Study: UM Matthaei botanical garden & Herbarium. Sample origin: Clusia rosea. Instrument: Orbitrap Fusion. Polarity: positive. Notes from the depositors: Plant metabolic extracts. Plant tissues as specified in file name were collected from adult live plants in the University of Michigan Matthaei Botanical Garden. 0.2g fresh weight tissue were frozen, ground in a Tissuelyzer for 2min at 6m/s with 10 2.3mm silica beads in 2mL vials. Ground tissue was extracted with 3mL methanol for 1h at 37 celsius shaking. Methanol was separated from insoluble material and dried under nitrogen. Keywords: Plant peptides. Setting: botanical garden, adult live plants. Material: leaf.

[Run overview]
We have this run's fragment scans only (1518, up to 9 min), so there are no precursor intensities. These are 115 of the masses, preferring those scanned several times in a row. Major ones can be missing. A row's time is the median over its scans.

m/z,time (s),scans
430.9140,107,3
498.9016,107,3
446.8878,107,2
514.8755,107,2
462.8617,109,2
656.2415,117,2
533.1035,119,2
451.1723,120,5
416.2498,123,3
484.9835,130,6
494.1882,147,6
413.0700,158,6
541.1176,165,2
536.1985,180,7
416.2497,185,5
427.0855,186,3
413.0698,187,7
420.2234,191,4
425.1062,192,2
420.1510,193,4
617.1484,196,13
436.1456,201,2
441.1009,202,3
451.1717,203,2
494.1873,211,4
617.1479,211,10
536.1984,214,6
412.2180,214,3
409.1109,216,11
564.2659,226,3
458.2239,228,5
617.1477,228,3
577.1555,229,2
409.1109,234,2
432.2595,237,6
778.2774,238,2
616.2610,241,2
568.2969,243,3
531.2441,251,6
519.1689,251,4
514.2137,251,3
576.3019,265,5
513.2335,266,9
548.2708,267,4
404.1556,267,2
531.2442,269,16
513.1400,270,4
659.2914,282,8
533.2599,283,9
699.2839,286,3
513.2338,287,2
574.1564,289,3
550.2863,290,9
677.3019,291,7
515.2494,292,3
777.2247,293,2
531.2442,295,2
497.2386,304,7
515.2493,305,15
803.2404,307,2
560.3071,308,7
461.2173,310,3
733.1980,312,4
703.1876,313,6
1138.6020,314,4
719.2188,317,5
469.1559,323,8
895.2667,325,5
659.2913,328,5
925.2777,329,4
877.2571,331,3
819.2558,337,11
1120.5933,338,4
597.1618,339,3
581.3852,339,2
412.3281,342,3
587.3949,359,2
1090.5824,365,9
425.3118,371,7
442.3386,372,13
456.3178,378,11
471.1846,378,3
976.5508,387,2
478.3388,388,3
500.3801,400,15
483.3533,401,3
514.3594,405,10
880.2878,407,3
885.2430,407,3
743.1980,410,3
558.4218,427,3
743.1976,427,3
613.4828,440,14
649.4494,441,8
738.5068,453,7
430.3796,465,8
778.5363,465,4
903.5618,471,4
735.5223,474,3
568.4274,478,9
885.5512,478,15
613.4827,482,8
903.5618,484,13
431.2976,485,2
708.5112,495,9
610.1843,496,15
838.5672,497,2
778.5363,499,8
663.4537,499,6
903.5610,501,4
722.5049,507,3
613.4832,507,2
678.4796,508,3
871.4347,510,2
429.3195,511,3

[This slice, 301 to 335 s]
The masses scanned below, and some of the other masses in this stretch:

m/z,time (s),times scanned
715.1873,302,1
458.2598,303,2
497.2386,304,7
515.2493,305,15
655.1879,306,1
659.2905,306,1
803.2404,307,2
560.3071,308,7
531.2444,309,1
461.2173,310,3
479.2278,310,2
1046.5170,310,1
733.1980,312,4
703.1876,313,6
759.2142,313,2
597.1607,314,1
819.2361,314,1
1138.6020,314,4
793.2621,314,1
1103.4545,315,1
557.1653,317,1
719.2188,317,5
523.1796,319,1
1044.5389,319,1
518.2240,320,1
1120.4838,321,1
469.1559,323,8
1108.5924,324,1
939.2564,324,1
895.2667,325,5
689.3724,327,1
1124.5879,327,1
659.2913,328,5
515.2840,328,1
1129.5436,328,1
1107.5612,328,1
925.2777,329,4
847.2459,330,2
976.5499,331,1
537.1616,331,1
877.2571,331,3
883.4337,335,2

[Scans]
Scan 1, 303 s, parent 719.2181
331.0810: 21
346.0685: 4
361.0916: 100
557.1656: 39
Likely formula C34H38O17 ([M+H]+, ion C34H39O17+).
Assigned peaks: 331.0810 C17H15O7+ | 361.0916 C18H17O8+ | 557.1656 C28H29O12+

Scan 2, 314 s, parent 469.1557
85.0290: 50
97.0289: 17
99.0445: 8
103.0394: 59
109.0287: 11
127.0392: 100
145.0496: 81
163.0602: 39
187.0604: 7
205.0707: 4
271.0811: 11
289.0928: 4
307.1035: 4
Composition C18H29O14+; not identified further.
Assigned peaks: 85.0290 C4H5O2+ | 97.0289 C5H5O2+ | 99.0445 C5H7O2+ | 103.0394 C4H7O3+ | 109.0287 C6H5O2+ | 145.0496 C6H9O4+ | 163.0602 C6H11O5+ | 187.0604 C8H11O5+ | 205.0707 C8H13O6+ | 271.0811 C12H15O7+ | 289.0928 C12H17O8+ | 307.1035 C12H19O9+

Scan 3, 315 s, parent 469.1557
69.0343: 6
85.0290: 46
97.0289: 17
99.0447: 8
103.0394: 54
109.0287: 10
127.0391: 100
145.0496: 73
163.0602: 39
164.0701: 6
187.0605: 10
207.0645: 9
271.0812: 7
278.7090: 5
Composition C18H29O14+; not identified further.
Assigned peaks: 69.0343 C4H5O+ | 85.0290 C4H5O2+ | 97.0289 C5H5O2+ | 99.0447 C5H7O2+ | 103.0394 C4H7O3+ | 109.0287 C6H5O2+ | 145.0496 C6H9O4+ | 163.0602 C6H11O5+ | 187.0605 C8H11O5+ | 207.0645 C11H11O4+ | 271.0812 C12H15O7+

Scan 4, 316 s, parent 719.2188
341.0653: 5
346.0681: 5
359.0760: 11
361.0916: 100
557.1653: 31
Likely formula C34H38O17 ([M+H]+, ion C34H39O17+).
Assigned peaks: 341.0653 C18H13O7+ | 359.0760 C18H15O8+ | 361.0916 C18H17O8+ | 557.1653 C28H29O12+

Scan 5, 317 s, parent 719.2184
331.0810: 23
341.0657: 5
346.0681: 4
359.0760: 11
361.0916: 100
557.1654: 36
Likely formula C34H38O17 ([M+H]+, ion C34H39O17+).
Assigned peaks: 331.0810 C17H15O7+ | 341.0657 C18H13O7+ | 359.0760 C18H15O8+ | 361.0916 C18H17O8+ | 557.1654 C28H29O12+

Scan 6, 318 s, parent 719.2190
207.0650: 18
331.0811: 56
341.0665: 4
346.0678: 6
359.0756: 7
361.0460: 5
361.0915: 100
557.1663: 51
Likely formula C34H38O17 ([M+H]+, ion C34H39O17+).
Assigned peaks: 207.0650 C11H11O4+ | 331.0811 C17H15O7+ | 341.0665 C18H13O7+ | 359.0756 C18H15O8+ | 361.0915 C18H17O8+ | 557.1663 C28H29O12+

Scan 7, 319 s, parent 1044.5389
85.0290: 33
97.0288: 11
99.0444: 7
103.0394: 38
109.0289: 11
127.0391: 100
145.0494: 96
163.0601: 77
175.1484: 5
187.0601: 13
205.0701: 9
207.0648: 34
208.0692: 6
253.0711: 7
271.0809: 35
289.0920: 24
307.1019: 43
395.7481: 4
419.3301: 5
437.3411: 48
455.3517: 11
Ion formula probably C51H82NO21+.
Assigned peaks: 85.0290 C4H5O2+ | 97.0288 C5H5O2+ | 99.0444 C5H7O2+ | 103.0394 C4H7O3+ | 109.0289 C6H5O2+ | 145.0494 C6H9O4+ | 163.0601 C6H11O5+ | 175.1484 C13H19+ | 187.0601 C8H11O5+ | 205.0701 C8H13O6+ | 207.0648 C11H11O4+ | 253.0711 C12H13O6+ | 271.0809 C12H15O7+ | 289.0920 C12H17O8+ | 307.1019 C12H19O9+ | 419.3301 C30H43O+ | 437.3411 C30H45O2+ | 455.3517 C30H47O3+

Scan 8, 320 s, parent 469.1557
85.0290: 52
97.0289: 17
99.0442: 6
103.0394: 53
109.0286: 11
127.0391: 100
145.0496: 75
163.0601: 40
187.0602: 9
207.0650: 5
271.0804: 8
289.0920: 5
Composition C18H29O14+; not identified further.
Assigned peaks: 85.0290 C4H5O2+ | 97.0289 C5H5O2+ | 99.0442 C5H7O2+ | 103.0394 C4H7O3+ | 109.0286 C6H5O2+ | 145.0496 C6H9O4+ | 163.0601 C6H11O5+ | 187.0602 C8H11O5+ | 207.0650 C11H11O4+ | 271.0804 C12H15O7+ | 289.0920 C12H17O8+

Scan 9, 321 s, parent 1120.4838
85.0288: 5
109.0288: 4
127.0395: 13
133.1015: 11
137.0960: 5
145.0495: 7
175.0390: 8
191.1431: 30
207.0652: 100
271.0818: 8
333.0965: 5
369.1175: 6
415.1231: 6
Ion formula probably C58H70N7O16+. Another ion of the same compound would help confirm this.
Assigned peaks: 85.0288 C4H5O2+ | 109.0288 C6H5O2+ | 133.1015 C10H13+ | 137.0960 C9H13O+ | 145.0495 C6H9O4+ | 175.0390 C10H7O3+ | 191.1431 C13H19O+ | 207.0652 C11H11O4+ | 333.0965 C17H17O7+ | 369.1175 C17H21O9+

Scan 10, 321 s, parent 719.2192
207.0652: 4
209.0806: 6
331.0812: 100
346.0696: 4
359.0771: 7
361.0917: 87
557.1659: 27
Likely formula C34H38O17 ([M+H]+, ion C34H39O17+).
Assigned peaks: 207.0652 C11H11O4+ | 209.0806 C11H13O4+ | 331.0812 C17H15O7+ | 359.0771 C18H15O8+ | 361.0917 C18H17O8+ | 557.1659 C28H29O12+

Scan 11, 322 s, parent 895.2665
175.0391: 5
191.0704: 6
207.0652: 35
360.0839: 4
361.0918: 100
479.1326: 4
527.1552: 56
Likely formula C44H46O20 ([M+H]+, ion C44H47O20+). A better scan would help confirm this.
Assigned peaks: 175.0391 C10H7O3+ | 191.0704 C11H11O3+ | 207.0652 C11H11O4+ | 361.0918 C18H17O8+ | 479.1326 C26H23O9+ | 527.1552 C27H27O11+
Ranked candidates for C44H46O20 [M+H]+: 0.14 Smilaside f, COc1cc(C=CC(=O)OCC2OC(COC(=O)C=Cc3ccc(O)cc3)(OC3OC(COC(C)=O)C(O)C(O)C3OC(C)=O)C(OC(=O)C=Cc3ccc(O)cc3)C2O)ccc1O | 0.05 COc1cc(C=CC(=O)OCC2OC(OC3(COC(C)=O)OC(COC(=O)C=Cc4ccc(O)cc4)C(O)C3OC(=O)C=Cc3ccc(O)cc3)C(OC(C)=O)C(O)C2O)ccc1O | 0.81 other

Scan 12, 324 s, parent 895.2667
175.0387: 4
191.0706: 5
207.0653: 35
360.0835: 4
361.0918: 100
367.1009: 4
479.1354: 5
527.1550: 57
Likely formula C44H46O20 ([M+H]+, ion C44H47O20+). A better scan would help confirm this.
Assigned peaks: 175.0387 C10H7O3+ | 191.0706 C11H11O3+ | 207.0653 C11H11O4+ | 361.0918 C18H17O8+ | 479.1354 C26H23O9+ | 527.1550 C27H27O11+
Ranked candidates for C44H46O20 [M+H]+: 0.14 Smilaside f, COc1cc(C=CC(=O)OCC2OC(COC(=O)C=Cc3ccc(O)cc3)(OC3OC(COC(C)=O)C(O)C(O)C3OC(C)=O)C(OC(=O)C=Cc3ccc(O)cc3)C2O)ccc1O | 0.05 COc1cc(C=CC(=O)OCC2OC(OC3(COC(C)=O)OC(COC(=O)C=Cc4ccc(O)cc4)C(O)C3OC(=O)C=Cc3ccc(O)cc3)C(OC(C)=O)C(O)C2O)ccc1O | 0.81 other

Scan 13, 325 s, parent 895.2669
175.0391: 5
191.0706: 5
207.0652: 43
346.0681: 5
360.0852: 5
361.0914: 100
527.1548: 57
Likely formula C44H46O20 ([M+H]+, ion C44H47O20+). A better scan would help confirm this.
Assigned peaks: 175.0391 C10H7O3+ | 191.0706 C11H11O3+ | 207.0652 C11H11O4+ | 361.0914 C18H17O8+ | 527.1548 C27H27O11+
Ranked candidates for C44H46O20 [M+H]+: 0.14 Smilaside f, COc1cc(C=CC(=O)OCC2OC(COC(=O)C=Cc3ccc(O)cc3)(OC3OC(COC(C)=O)C(O)C(O)C3OC(C)=O)C(OC(=O)C=Cc3ccc(O)cc3)C2O)ccc1O | 0.05 COc1cc(C=CC(=O)OCC2OC(OC3(COC(C)=O)OC(COC(=O)C=Cc4ccc(O)cc4)C(O)C3OC(=O)C=Cc3ccc(O)cc3)C(OC(C)=O)C(O)C2O)ccc1O | 0.81 other

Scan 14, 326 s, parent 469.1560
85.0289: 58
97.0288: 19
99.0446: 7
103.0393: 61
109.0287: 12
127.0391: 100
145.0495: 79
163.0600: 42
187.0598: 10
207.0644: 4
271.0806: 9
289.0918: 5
Composition C18H29O14+; not identified further.
Assigned peaks: 85.0289 C4H5O2+ | 97.0288 C5H5O2+ | 99.0446 C5H7O2+ | 103.0393 C4H7O3+ | 109.0287 C6H5O2+ | 145.0495 C6H9O4+ | 163.0600 C6H11O5+ | 187.0598 C8H11O5+ | 207.0644 C11H11O4+ | 271.0806 C12H15O7+ | 289.0918 C12H17O8+

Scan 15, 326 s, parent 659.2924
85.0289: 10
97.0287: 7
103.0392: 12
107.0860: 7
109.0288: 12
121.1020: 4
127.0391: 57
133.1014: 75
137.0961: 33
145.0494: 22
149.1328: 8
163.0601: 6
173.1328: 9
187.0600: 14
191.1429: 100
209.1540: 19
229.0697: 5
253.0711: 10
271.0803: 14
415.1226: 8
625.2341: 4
Likely formula C31H46O15 ([M+H]+, ion C31H47O15+).
Assigned peaks: 85.0289 C4H5O2+ | 97.0287 C5H5O2+ | 103.0392 C4H7O3+ | 107.0860 C8H11+ | 109.0288 C6H5O2+ | 121.1020 C9H13+ | 133.1014 C10H13+ | 137.0961 C9H13O+ | 145.0494 C6H9O4+ | 149.1328 C11H17+ | 163.0601 C6H11O5+ | 173.1328 C13H17+ | 187.0600 C8H11O5+ | 191.1429 C13H19O+ | 209.1540 C13H21O2+ | 253.0711 C12H13O6+ | 271.0803 C12H15O7+ | 415.1226 C18H23O11+

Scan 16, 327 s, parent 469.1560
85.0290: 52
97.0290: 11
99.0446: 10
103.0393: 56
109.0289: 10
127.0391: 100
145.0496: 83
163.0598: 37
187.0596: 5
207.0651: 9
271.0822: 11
Composition C18H29O14+; not identified further.
Assigned peaks: 85.0290 C4H5O2+ | 97.0290 C5H5O2+ | 99.0446 C5H7O2+ | 103.0393 C4H7O3+ | 109.0289 C6H5O2+ | 145.0496 C6H9O4+ | 163.0598 C6H11O5+ | 187.0596 C8H11O5+ | 207.0651 C11H11O4+ | 271.0822 C12H15O7+

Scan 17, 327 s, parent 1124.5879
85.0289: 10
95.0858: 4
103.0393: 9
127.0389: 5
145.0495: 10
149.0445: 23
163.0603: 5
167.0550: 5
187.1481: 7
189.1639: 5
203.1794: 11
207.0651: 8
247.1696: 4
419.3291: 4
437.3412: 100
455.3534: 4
Ion formula probably C53H90NO24+.
Assigned peaks: 85.0289 C4H5O2+ | 95.0858 C7H11+ | 103.0393 C4H7O3+ | 145.0495 C6H9O4+ | 149.0445 C5H9O5+ | 163.0603 C6H11O5+ | 167.0550 C5H11O6+ | 187.1481 C14H19+ | 189.1639 C14H21+ | 203.1794 C15H23+ | 207.0651 C11H11O4+ | 247.1696 C16H23O2+ | 437.3412 C30H45O2+ | 455.3534 C30H47O3+
Ranked candidates for C53H86O24 [M+NH4]+: 0.13 Soyasaponin A2, CC1(C)CC2C3=CCC4C5(C)CCC(OC6OC(C(=O)O)C(O)C(O)C6OC6OC(CO)C(O)C(O)C6O)C(C)(CO)C5CCC4(C)C3(C)CCC2(C)C(OC2OCC(O)C(OC3OC(CO)C(O)C(O)C3O)C2O)C1O | 0.87 other

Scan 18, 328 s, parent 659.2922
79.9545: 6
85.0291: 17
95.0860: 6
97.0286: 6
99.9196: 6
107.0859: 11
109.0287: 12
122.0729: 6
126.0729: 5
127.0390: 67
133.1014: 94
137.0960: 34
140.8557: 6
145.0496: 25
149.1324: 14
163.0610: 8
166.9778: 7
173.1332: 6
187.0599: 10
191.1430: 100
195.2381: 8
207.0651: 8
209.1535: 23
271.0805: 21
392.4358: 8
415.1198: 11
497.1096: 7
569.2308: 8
Likely formula C31H46O15 ([M+H]+, ion C31H47O15+).
Assigned peaks: 85.0291 C4H5O2+ | 95.0860 C7H11+ | 97.0286 C5H5O2+ | 107.0859 C8H11+ | 109.0287 C6H5O2+ | 133.1014 C10H13+ | 137.0960 C9H13O+ | 145.0496 C6H9O4+ | 149.1324 C11H17+ | 163.0610 C6H11O5+ | 173.1332 C13H17+ | 187.0599 C8H11O5+ | 191.1430 C13H19O+ | 207.0651 C11H11O4+ | 209.1535 C13H21O2+ | 271.0805 C12H15O7+

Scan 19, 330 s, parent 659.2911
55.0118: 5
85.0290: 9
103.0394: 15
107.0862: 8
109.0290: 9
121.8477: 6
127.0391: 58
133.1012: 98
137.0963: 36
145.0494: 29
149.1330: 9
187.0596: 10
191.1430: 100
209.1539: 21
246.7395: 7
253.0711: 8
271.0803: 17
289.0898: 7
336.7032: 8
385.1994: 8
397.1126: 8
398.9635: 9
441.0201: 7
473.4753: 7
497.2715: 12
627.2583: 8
Likely formula C31H46O15 ([M+H]+, ion C31H47O15+).
Assigned peaks: 85.0290 C4H5O2+ | 103.0394 C4H7O3+ | 107.0862 C8H11+ | 109.0290 C6H5O2+ | 133.1012 C10H13+ | 137.0963 C9H13O+ | 145.0494 C6H9O4+ | 149.1330 C11H17+ | 187.0596 C8H11O5+ | 191.1430 C13H19O+ | 209.1539 C13H21O2+ | 253.0711 C12H13O6+ | 397.1126 C18H21O10+

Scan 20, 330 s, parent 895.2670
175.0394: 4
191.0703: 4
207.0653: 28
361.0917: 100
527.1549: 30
Likely formula C44H46O20 ([M+H]+, ion C44H47O20+). A better scan would help confirm this.
Assigned peaks: 175.0394 C10H7O3+ | 191.0703 C11H11O3+ | 207.0653 C11H11O4+ | 361.0917 C18H17O8+ | 527.1549 C27H27O11+
Ranked candidates for C44H46O20 [M+H]+: 0.14 Smilaside f, COc1cc(C=CC(=O)OCC2OC(COC(=O)C=Cc3ccc(O)cc3)(OC3OC(COC(C)=O)C(O)C(O)C3OC(C)=O)C(OC(=O)C=Cc3ccc(O)cc3)C2O)ccc1O | 0.05 COc1cc(C=CC(=O)OCC2OC(OC3(COC(C)=O)OC(COC(=O)C=Cc4ccc(O)cc4)C(O)C3OC(=O)C=Cc3ccc(O)cc3)C(OC(C)=O)C(O)C2O)ccc1O | 0.81 other

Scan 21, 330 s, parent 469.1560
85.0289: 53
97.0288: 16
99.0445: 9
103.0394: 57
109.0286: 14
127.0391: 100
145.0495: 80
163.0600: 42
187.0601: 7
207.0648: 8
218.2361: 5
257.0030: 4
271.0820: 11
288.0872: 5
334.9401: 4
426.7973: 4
Composition C18H29O14+; not identified further.
Assigned peaks: 85.0289 C4H5O2+ | 97.0288 C5H5O2+ | 99.0445 C5H7O2+ | 103.0394 C4H7O3+ | 109.0286 C6H5O2+ | 145.0495 C6H9O4+ | 163.0600 C6H11O5+ | 187.0601 C8H11O5+ | 207.0648 C11H11O4+ | 271.0820 C12H15O7+

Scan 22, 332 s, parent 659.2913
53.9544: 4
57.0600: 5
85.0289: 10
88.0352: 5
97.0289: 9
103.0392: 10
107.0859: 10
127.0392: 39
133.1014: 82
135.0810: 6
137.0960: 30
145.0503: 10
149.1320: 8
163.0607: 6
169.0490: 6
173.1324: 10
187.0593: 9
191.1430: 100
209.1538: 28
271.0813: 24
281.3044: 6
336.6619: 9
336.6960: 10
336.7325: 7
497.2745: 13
Likely formula C31H46O15 ([M+H]+, ion C31H47O15+).
Assigned peaks: 85.0289 C4H5O2+ | 97.0289 C5H5O2+ | 103.0392 C4H7O3+ | 107.0859 C8H11+ | 133.1014 C10H13+ | 135.0810 C9H11O+ | 137.0960 C9H13O+ | 145.0503 C6H9O4+ | 149.1320 C11H17+ | 163.0607 C6H11O5+ | 169.0490 C8H9O4+ | 173.1324 C13H17+ | 187.0593 C8H11O5+ | 191.1430 C13H19O+ | 209.1538 C13H21O2+ | 271.0813 C12H15O7+ | 497.2745 C26H41O9+

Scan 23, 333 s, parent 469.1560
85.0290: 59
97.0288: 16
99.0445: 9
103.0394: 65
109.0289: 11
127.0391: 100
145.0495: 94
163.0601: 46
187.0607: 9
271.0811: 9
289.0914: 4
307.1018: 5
Composition C18H29O14+; not identified further.
Assigned peaks: 85.0290 C4H5O2+ | 97.0288 C5H5O2+ | 99.0445 C5H7O2+ | 103.0394 C4H7O3+ | 109.0289 C6H5O2+ | 145.0495 C6H9O4+ | 163.0601 C6H11O5+ | 187.0607 C8H11O5+ | 271.0811 C12H15O7+ | 289.0914 C12H17O8+ | 307.1018 C12H19O9+

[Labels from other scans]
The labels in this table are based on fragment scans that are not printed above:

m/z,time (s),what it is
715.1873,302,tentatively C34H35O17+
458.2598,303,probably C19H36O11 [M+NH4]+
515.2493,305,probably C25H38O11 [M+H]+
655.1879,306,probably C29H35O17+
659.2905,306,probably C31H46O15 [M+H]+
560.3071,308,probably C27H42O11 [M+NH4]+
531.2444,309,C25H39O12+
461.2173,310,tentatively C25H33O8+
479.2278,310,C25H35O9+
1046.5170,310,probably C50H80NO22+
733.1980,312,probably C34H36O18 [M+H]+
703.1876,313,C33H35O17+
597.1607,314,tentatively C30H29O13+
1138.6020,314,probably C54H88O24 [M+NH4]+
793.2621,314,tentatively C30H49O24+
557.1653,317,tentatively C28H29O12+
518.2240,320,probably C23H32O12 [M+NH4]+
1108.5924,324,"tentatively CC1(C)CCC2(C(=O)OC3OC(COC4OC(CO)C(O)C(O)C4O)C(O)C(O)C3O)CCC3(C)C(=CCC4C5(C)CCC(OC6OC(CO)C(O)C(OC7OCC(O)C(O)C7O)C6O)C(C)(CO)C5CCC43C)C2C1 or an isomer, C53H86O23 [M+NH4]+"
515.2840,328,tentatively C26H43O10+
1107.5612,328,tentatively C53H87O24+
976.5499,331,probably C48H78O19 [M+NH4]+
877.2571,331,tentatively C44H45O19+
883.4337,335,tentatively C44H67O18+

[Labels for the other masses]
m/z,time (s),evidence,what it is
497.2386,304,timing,probably [M+H-H2O]+ of the molecule that gives 515.2493 (C25H38O11)
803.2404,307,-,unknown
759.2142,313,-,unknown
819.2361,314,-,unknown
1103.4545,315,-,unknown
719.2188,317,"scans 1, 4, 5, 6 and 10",probably C34H38O17 [M+H]+
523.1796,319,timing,probably [M+Na]+ of the molecule that gives 518.2240 (C23H32O12)
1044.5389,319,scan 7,tentatively C51H82NO21+
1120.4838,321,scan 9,tentatively C58H70N7O16+
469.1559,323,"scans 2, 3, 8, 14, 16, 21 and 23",C18H29O14+
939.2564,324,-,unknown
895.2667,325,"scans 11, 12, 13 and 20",probably C44H46O20 [M+H]+
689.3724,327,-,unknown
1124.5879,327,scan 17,tentatively C53H90NO24+
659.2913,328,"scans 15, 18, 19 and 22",probably C31H46O15 [M+H]+
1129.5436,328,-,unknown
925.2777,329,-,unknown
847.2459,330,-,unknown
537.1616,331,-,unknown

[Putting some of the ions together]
- At 305 s, 2 masses probably come from one molecule, C25H38O11: 515.2493 [M+H]+ and 497.2386 [M+H-H2O]+.
- At 320 s, 2 masses probably come from one molecule, C23H32O12: 518.2240 [M+NH4]+ and 523.1796 [M+Na]+.